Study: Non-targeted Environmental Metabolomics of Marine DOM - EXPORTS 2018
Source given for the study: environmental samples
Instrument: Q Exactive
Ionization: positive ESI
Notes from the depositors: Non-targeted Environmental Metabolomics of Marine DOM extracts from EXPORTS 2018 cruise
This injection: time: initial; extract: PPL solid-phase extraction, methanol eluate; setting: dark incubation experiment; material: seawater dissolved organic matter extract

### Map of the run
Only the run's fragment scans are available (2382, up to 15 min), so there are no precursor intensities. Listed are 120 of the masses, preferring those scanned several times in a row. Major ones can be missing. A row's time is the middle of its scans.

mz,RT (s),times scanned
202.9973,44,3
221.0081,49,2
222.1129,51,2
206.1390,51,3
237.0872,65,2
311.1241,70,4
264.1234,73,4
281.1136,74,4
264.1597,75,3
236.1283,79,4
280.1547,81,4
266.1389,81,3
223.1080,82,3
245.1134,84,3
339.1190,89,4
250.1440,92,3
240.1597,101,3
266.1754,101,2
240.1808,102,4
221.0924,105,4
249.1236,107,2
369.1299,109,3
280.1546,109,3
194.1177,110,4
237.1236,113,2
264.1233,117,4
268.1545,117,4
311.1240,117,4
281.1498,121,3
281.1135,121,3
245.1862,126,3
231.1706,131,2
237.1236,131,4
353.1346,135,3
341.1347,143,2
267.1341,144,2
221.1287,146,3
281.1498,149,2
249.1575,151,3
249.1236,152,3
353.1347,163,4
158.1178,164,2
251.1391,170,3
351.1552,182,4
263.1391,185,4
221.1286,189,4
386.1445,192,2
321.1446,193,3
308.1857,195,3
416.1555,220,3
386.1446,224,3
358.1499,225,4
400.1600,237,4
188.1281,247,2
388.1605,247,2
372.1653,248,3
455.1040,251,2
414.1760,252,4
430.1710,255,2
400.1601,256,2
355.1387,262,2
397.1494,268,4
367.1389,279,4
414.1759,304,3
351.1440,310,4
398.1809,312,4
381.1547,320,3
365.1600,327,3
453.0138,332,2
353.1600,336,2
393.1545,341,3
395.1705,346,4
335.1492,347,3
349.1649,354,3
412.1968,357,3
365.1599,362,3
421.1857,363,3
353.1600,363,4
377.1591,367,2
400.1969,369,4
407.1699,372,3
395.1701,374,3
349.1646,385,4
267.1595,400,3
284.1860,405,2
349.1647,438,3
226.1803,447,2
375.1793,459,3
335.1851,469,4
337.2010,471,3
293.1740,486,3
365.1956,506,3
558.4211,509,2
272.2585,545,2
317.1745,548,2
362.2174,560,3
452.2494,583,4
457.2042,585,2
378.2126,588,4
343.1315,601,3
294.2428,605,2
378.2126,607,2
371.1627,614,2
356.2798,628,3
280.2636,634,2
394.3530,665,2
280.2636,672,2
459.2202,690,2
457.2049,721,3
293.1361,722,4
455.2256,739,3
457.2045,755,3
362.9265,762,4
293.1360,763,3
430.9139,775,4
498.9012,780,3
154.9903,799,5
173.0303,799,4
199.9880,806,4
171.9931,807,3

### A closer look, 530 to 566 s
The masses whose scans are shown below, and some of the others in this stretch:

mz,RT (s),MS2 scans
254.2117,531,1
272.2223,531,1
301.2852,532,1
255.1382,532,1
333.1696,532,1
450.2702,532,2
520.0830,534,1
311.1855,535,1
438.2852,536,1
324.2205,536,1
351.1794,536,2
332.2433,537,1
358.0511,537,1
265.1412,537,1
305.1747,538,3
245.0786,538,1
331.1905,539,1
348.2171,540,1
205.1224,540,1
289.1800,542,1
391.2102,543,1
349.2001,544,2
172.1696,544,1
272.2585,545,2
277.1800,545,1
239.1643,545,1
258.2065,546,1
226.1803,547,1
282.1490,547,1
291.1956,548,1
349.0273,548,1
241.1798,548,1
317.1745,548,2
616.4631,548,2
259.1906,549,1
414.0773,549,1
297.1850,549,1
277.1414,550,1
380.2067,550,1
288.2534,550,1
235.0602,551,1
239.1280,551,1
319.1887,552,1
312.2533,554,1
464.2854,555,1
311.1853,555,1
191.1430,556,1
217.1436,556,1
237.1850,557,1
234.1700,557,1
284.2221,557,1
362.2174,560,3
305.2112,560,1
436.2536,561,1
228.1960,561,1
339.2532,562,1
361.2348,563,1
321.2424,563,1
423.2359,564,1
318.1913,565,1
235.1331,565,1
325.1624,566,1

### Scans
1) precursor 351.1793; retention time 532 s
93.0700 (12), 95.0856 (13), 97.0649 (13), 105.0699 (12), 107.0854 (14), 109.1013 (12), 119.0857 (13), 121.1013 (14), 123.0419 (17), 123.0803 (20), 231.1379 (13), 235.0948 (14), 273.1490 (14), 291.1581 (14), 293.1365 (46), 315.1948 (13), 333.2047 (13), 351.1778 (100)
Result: Losses from the precursor: C2H4O2 to 291.1581. Likely formula C17H28O6 ([M+Na]+, ion C17H28NaO6+). This scan alone may not settle the call. Confidence 0.74.

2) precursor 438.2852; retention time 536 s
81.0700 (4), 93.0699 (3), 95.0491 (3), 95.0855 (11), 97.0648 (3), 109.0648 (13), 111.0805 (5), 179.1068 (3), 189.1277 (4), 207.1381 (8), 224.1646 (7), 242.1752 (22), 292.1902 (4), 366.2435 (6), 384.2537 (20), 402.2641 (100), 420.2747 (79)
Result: The ion is C24H40NO6+. Confidence 1.00.

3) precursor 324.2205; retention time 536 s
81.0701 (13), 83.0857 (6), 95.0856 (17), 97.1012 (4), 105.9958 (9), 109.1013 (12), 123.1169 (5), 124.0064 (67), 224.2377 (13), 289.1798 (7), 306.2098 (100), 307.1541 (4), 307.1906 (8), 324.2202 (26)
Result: Likely formula C15H33NO4S ([M+H]+, ion C15H34NO4S+). Confidence 0.97.
Chance of each structure for C15H33NO4S [M+H]+: CCCCCCCCCCCCC(O)C(N)CS(=O)(=O)O (in silico) 13% | CC(C)CCCCCCCCCC(O)C(N)CS(=O)(=O)O (in silico) 3% | none of these 84%

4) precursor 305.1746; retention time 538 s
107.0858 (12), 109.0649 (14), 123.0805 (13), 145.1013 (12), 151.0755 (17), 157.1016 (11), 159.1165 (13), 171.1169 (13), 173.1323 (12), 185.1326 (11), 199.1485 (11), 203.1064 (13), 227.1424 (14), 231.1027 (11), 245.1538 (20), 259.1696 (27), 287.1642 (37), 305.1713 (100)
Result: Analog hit: parthenolide | C=C1C(=O)OC2C1CCC(C)=CCCC1(C)OC21 | [M+H]+ | delta +56.0262 | +C3H4O. 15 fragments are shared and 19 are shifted. Likely C18H24O4, observed as [M+H]+. The formula is firmer than the structure.

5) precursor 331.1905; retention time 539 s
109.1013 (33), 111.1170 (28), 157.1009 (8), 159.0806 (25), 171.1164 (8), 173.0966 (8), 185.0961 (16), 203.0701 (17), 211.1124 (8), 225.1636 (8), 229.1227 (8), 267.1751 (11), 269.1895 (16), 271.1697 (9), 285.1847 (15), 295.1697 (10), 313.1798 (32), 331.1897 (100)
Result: The ion is C20H27O4+. Confidence 1.00.

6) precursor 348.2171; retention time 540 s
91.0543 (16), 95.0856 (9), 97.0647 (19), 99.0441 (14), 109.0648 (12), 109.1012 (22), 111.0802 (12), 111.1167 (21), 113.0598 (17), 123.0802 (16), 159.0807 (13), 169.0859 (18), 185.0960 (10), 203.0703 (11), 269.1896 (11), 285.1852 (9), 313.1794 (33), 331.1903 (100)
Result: Likely formula C20H26O4 ([M+NH4]+, ion C20H30NO4+). Confidence 0.92.

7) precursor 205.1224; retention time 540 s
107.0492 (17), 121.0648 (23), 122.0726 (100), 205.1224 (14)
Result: The ion is C13H17O2+. Confidence 1.00.

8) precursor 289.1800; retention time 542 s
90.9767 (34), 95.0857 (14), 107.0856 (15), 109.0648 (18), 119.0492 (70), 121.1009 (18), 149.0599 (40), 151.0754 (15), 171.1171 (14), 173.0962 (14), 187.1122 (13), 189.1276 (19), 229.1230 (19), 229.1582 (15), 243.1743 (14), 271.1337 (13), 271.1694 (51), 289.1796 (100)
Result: The ion is C18H25O3+. Confidence 0.99.

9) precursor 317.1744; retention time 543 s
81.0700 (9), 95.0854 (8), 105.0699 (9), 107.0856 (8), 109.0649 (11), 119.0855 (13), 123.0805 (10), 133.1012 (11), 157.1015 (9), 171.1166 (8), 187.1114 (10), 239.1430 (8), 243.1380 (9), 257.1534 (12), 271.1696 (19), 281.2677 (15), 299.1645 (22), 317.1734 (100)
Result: The ion is C19H25O4+. Confidence 1.00.

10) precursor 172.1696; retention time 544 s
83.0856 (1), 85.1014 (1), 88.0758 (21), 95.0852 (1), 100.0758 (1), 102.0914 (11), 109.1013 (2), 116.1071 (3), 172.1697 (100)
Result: Likely formula C10H21NO ([M+H]+, ion C10H22NO+). Confidence 1.00.
Chance of each structure for C10H21NO [M+H]+: Decanamide, CCCCCCCCCC(N)=O 20% | none of these 80%

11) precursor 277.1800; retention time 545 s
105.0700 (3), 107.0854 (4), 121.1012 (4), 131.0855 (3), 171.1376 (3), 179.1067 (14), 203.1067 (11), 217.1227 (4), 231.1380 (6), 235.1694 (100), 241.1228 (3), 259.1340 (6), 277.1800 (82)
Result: The ion is C17H25O3+. Confidence 0.99.

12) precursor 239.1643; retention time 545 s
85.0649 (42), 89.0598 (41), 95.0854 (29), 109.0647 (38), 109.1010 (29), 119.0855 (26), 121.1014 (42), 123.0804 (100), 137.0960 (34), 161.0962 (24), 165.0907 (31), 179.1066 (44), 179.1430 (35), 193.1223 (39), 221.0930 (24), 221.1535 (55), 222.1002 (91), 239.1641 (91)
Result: Likely formula C14H22O3 ([M+H]+, ion C14H23O3+). Confidence 0.94.

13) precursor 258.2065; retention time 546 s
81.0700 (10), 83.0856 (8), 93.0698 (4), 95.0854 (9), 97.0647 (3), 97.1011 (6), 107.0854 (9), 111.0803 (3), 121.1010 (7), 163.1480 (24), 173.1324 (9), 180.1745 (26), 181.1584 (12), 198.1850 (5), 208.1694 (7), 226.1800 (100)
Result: Likely formula C14H27NO3 ([M+H]+, ion C14H28NO3+). Confidence 0.99. Class: Fatty Acyls.
Chance of each structure for C14H27NO3 [M+H]+: COC(=O)CCCCCCCCCCCC(N)=O (in silico) 9% | 14-amino-14-oxotetradecanoic acid, NC(=O)CCCCCCCCCCCCC(=O)O (in silico) 3% | none of these 88%

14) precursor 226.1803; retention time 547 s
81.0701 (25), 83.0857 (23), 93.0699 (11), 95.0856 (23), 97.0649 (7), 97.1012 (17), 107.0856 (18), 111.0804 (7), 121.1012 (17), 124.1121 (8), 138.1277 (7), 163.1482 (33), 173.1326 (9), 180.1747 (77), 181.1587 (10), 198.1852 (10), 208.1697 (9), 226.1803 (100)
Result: Level 3: related to the [M+H-H2O]+ ion of Brassylic acid, O=C(O)CCCCCCCCCCCC(=O)O, with +HN -O (-0.9840 Da). (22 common, 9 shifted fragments) That gives C13H24NO2+. Suggests O replaced by NH (such as acid to amide). The link is tentative.

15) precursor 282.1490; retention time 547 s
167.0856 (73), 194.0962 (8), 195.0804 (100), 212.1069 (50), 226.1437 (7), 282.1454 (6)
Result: Likely formula C18H19NO2 ([M+H]+, ion C18H20NO2+). Confidence 0.95.
Chance of each structure for C18H19NO2 [M+H]+: CCCC(=O)NC(C(=O)c1ccccc1)c1ccccc1 (in silico) 7% | 2-methyl-N-(2-oxo-1,2-diphenylethyl)propanamide, CC(C)C(=O)NC(C(=O)c1ccccc1)c1ccccc1 5% | none of these 88%

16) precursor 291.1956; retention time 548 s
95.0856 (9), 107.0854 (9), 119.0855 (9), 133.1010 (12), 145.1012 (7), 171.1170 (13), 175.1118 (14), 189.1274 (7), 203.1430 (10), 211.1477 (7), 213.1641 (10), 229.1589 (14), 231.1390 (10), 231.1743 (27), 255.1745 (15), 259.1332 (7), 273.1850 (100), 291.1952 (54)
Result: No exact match. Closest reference: androstanedione, CC12CCC3C(CCC4CC(=O)CCC43C)C1CCC2=O ([M+H]+ 289.2162), shifted by +1.9793 (+O -CH2). (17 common, 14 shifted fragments) Formula C18H26O3, [M+H]+. The scaffold is a hypothesis.

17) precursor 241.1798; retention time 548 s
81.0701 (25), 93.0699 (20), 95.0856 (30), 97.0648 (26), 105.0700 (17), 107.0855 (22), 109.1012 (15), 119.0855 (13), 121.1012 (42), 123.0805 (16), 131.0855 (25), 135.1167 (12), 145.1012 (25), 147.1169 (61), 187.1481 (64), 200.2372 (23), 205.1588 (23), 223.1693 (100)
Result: Losses from the precursor: H2O to 223.1693, 2 H2O to 205.1588, 3 H2O to 187.1481. A weak lead: FA 14:2;O, C14H24O3, [M+H]+. Confidence 0.51.

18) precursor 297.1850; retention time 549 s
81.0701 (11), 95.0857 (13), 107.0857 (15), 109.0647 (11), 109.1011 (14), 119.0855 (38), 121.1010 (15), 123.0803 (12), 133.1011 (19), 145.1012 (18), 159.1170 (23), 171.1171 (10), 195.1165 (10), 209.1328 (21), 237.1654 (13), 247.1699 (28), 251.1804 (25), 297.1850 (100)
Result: The ion is C20H25O2+. Confidence 1.00.

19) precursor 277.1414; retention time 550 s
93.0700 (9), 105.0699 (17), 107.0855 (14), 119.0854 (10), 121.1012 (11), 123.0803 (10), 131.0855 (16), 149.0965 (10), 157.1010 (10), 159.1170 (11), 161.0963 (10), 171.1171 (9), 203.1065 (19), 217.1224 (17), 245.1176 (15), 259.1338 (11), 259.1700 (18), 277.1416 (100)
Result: Ion formula probably C14H22NaO4+. Possibly formed in the source. Confidence 0.78.

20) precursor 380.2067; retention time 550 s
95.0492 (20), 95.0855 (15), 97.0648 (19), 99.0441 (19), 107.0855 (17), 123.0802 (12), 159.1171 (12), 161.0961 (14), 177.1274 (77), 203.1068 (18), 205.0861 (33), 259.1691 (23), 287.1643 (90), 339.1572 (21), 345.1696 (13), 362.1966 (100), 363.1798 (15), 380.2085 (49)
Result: The ion is C20H30NO6+. Confidence 1.00.

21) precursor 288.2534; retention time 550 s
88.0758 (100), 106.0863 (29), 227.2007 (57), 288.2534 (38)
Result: [M+H]+, C16H33NO3, CCCCCCCCCCCC(=O)N(CCO)CCO, Lauryl diethanolamide [level 2] Chain, branch and double-bond positions are not determined. Belongs to Lipids and lipid-like molecules / Fatty Acyls.

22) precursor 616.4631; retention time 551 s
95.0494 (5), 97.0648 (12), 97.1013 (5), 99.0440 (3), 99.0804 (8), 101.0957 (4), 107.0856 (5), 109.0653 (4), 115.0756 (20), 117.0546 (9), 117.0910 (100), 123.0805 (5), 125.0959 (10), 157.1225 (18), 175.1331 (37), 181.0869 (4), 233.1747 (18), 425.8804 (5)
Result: PPG (10), CC(O)COC(C)COC(C)COC(C)COC(C)COC(C)COC(C)COC(C)COC(C)COC(C)CO or a close isomer (C30H62O11, [M+NH4]+). Confidence 0.91. Class: Organooxygen compounds.
Chance of each structure for C30H62O11 [M+NH4]+: PPG (10), CC(O)COC(C)COC(C)COC(C)COC(C)COC(C)COC(C)COC(C)COC(C)COC(C)CO 46% | CC(O)COC(C)COC(C)COC(C)COC(C)COCC(C)OCC(C)OCC(C)OCC(C)OCC(C)O 10% | none of these 44%

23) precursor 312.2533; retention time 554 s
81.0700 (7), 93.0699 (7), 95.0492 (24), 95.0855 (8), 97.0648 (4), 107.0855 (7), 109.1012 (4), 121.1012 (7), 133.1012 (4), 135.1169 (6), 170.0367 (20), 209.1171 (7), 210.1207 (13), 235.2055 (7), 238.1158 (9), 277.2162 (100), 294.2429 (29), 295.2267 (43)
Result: The ion is C18H34NO3+. Confidence 1.00.

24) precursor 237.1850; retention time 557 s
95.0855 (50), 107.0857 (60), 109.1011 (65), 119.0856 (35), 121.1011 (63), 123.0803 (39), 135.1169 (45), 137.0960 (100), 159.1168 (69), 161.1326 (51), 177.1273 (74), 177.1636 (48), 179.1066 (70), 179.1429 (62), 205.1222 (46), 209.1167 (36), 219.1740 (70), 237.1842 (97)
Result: The ion is C15H25O2+. Confidence 1.00.

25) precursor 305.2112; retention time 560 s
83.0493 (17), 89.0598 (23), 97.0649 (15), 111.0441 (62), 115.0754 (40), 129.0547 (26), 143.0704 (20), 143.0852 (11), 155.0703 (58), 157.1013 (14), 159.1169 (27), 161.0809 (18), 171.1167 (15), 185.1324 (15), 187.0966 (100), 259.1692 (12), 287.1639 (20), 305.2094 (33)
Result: Losses from the precursor: C2H6O to 259.1692. Likely formula C19H28O3 ([M+H]+, ion C19H29O3+). Confidence 0.84.

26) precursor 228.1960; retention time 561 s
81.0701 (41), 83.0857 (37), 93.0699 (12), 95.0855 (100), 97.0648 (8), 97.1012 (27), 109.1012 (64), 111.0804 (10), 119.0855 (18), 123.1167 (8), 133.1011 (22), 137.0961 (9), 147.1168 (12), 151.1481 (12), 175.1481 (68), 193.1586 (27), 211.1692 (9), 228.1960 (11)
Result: The ion is C13H26NO2+. Confidence 1.00.

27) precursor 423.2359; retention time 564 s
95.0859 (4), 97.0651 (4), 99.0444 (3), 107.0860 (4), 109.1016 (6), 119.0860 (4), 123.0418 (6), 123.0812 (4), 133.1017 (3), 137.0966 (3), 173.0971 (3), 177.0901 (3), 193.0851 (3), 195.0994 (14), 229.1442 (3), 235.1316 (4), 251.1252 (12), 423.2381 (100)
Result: Likely formula C21H36O7 ([M+Na]+, ion C21H36NaO7+). Confidence 0.93.

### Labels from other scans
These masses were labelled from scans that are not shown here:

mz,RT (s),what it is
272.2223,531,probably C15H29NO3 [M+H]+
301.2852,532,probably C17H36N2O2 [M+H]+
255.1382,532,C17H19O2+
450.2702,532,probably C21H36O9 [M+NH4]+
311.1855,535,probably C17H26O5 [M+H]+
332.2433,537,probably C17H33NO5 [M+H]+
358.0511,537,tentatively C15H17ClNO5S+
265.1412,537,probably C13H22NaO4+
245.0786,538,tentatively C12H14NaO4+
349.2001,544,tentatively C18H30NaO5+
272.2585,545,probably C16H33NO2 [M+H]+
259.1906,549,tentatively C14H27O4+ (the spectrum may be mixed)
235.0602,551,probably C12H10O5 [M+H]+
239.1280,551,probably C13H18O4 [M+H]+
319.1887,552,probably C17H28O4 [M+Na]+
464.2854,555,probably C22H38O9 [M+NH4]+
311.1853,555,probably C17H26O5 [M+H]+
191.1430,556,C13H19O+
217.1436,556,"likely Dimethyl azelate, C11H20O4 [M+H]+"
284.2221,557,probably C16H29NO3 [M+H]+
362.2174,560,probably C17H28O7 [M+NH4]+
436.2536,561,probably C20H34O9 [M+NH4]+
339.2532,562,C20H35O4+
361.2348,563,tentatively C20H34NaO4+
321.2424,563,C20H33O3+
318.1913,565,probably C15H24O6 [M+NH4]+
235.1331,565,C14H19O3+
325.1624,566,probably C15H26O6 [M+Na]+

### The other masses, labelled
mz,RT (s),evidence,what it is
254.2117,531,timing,probably [M+H-H2O]+ of the molecule that gives 272.2223 (C15H29NO3)
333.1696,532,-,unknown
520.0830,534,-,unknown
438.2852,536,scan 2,C24H40NO6+
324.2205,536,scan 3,probably C15H33NO4S [M+H]+
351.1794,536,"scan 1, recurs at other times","probably C17H28O6 [M+Na]+ (perhaps background, or a peak's tail)"
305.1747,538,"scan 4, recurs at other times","probably C18H24O4 [M+H]+ (perhaps background, or a peak's tail)"
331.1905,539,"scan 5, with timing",probably [M+H]+ of the molecule that gives 348.2171 (C20H26O4)
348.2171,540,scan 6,probably C20H26O4 [M+NH4]+
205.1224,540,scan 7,C13H17O2+
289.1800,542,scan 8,C18H25O3+
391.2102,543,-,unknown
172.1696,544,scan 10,probably C10H21NO [M+H]+
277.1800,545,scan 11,C17H25O3+
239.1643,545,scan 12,probably C14H22O3 [M+H]+
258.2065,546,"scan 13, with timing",probably [M+NH4]+ of the molecule that gives 241.1798 (tentatively FA 14:2;O)
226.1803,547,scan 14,C13H24NO2+
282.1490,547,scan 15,probably C18H19NO2 [M+H]+
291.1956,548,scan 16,probably C18H26O3 [M+H]+
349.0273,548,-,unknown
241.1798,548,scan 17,"tentatively FA 14:2;O, C14H24O3 [M+H]+"
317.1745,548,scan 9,C19H25O4+
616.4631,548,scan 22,"PPG (10) or an isomer, C30H62O11 [M+NH4]+, usually a lab contaminant"
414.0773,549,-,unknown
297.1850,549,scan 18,C20H25O2+
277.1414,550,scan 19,tentatively C14H22NaO4+
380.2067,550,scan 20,C20H30NO6+
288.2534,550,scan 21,"putatively Lauryl diethanolamide or an isomer, C16H33NO3 [M+H]+, usually a lab contaminant"
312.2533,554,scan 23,C18H34NO3+
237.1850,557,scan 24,C15H25O2+
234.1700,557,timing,probably [M+NH4]+ of the molecule that gives 217.1436 (likely Dimethyl azelate)
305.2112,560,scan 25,probably C19H28O3 [M+H]+
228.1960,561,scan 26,C13H26NO2+
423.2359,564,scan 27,probably C21H36O7 [M+Na]+

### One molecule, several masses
- At 531 s, 2 masses probably come from one molecule, C15H29NO3: 272.2223 [M+H]+ and 254.2117 [M+H-H2O]+.
- At 540 s, 2 masses probably come from one molecule, C20H26O4: 348.2171 [M+NH4]+ and 331.1905 [M+H]+.
- At 548 s, 2 masses probably come from one molecule, tentatively FA 14:2;O (C14H24O3): 241.1798 [M+H]+ and 258.2065 [M+NH4]+.
- At 556 s, 2 masses probably come from one molecule, likely Dimethyl azelate (C11H20O4): 217.1436 [M+H]+ and 234.1700 [M+NH4]+.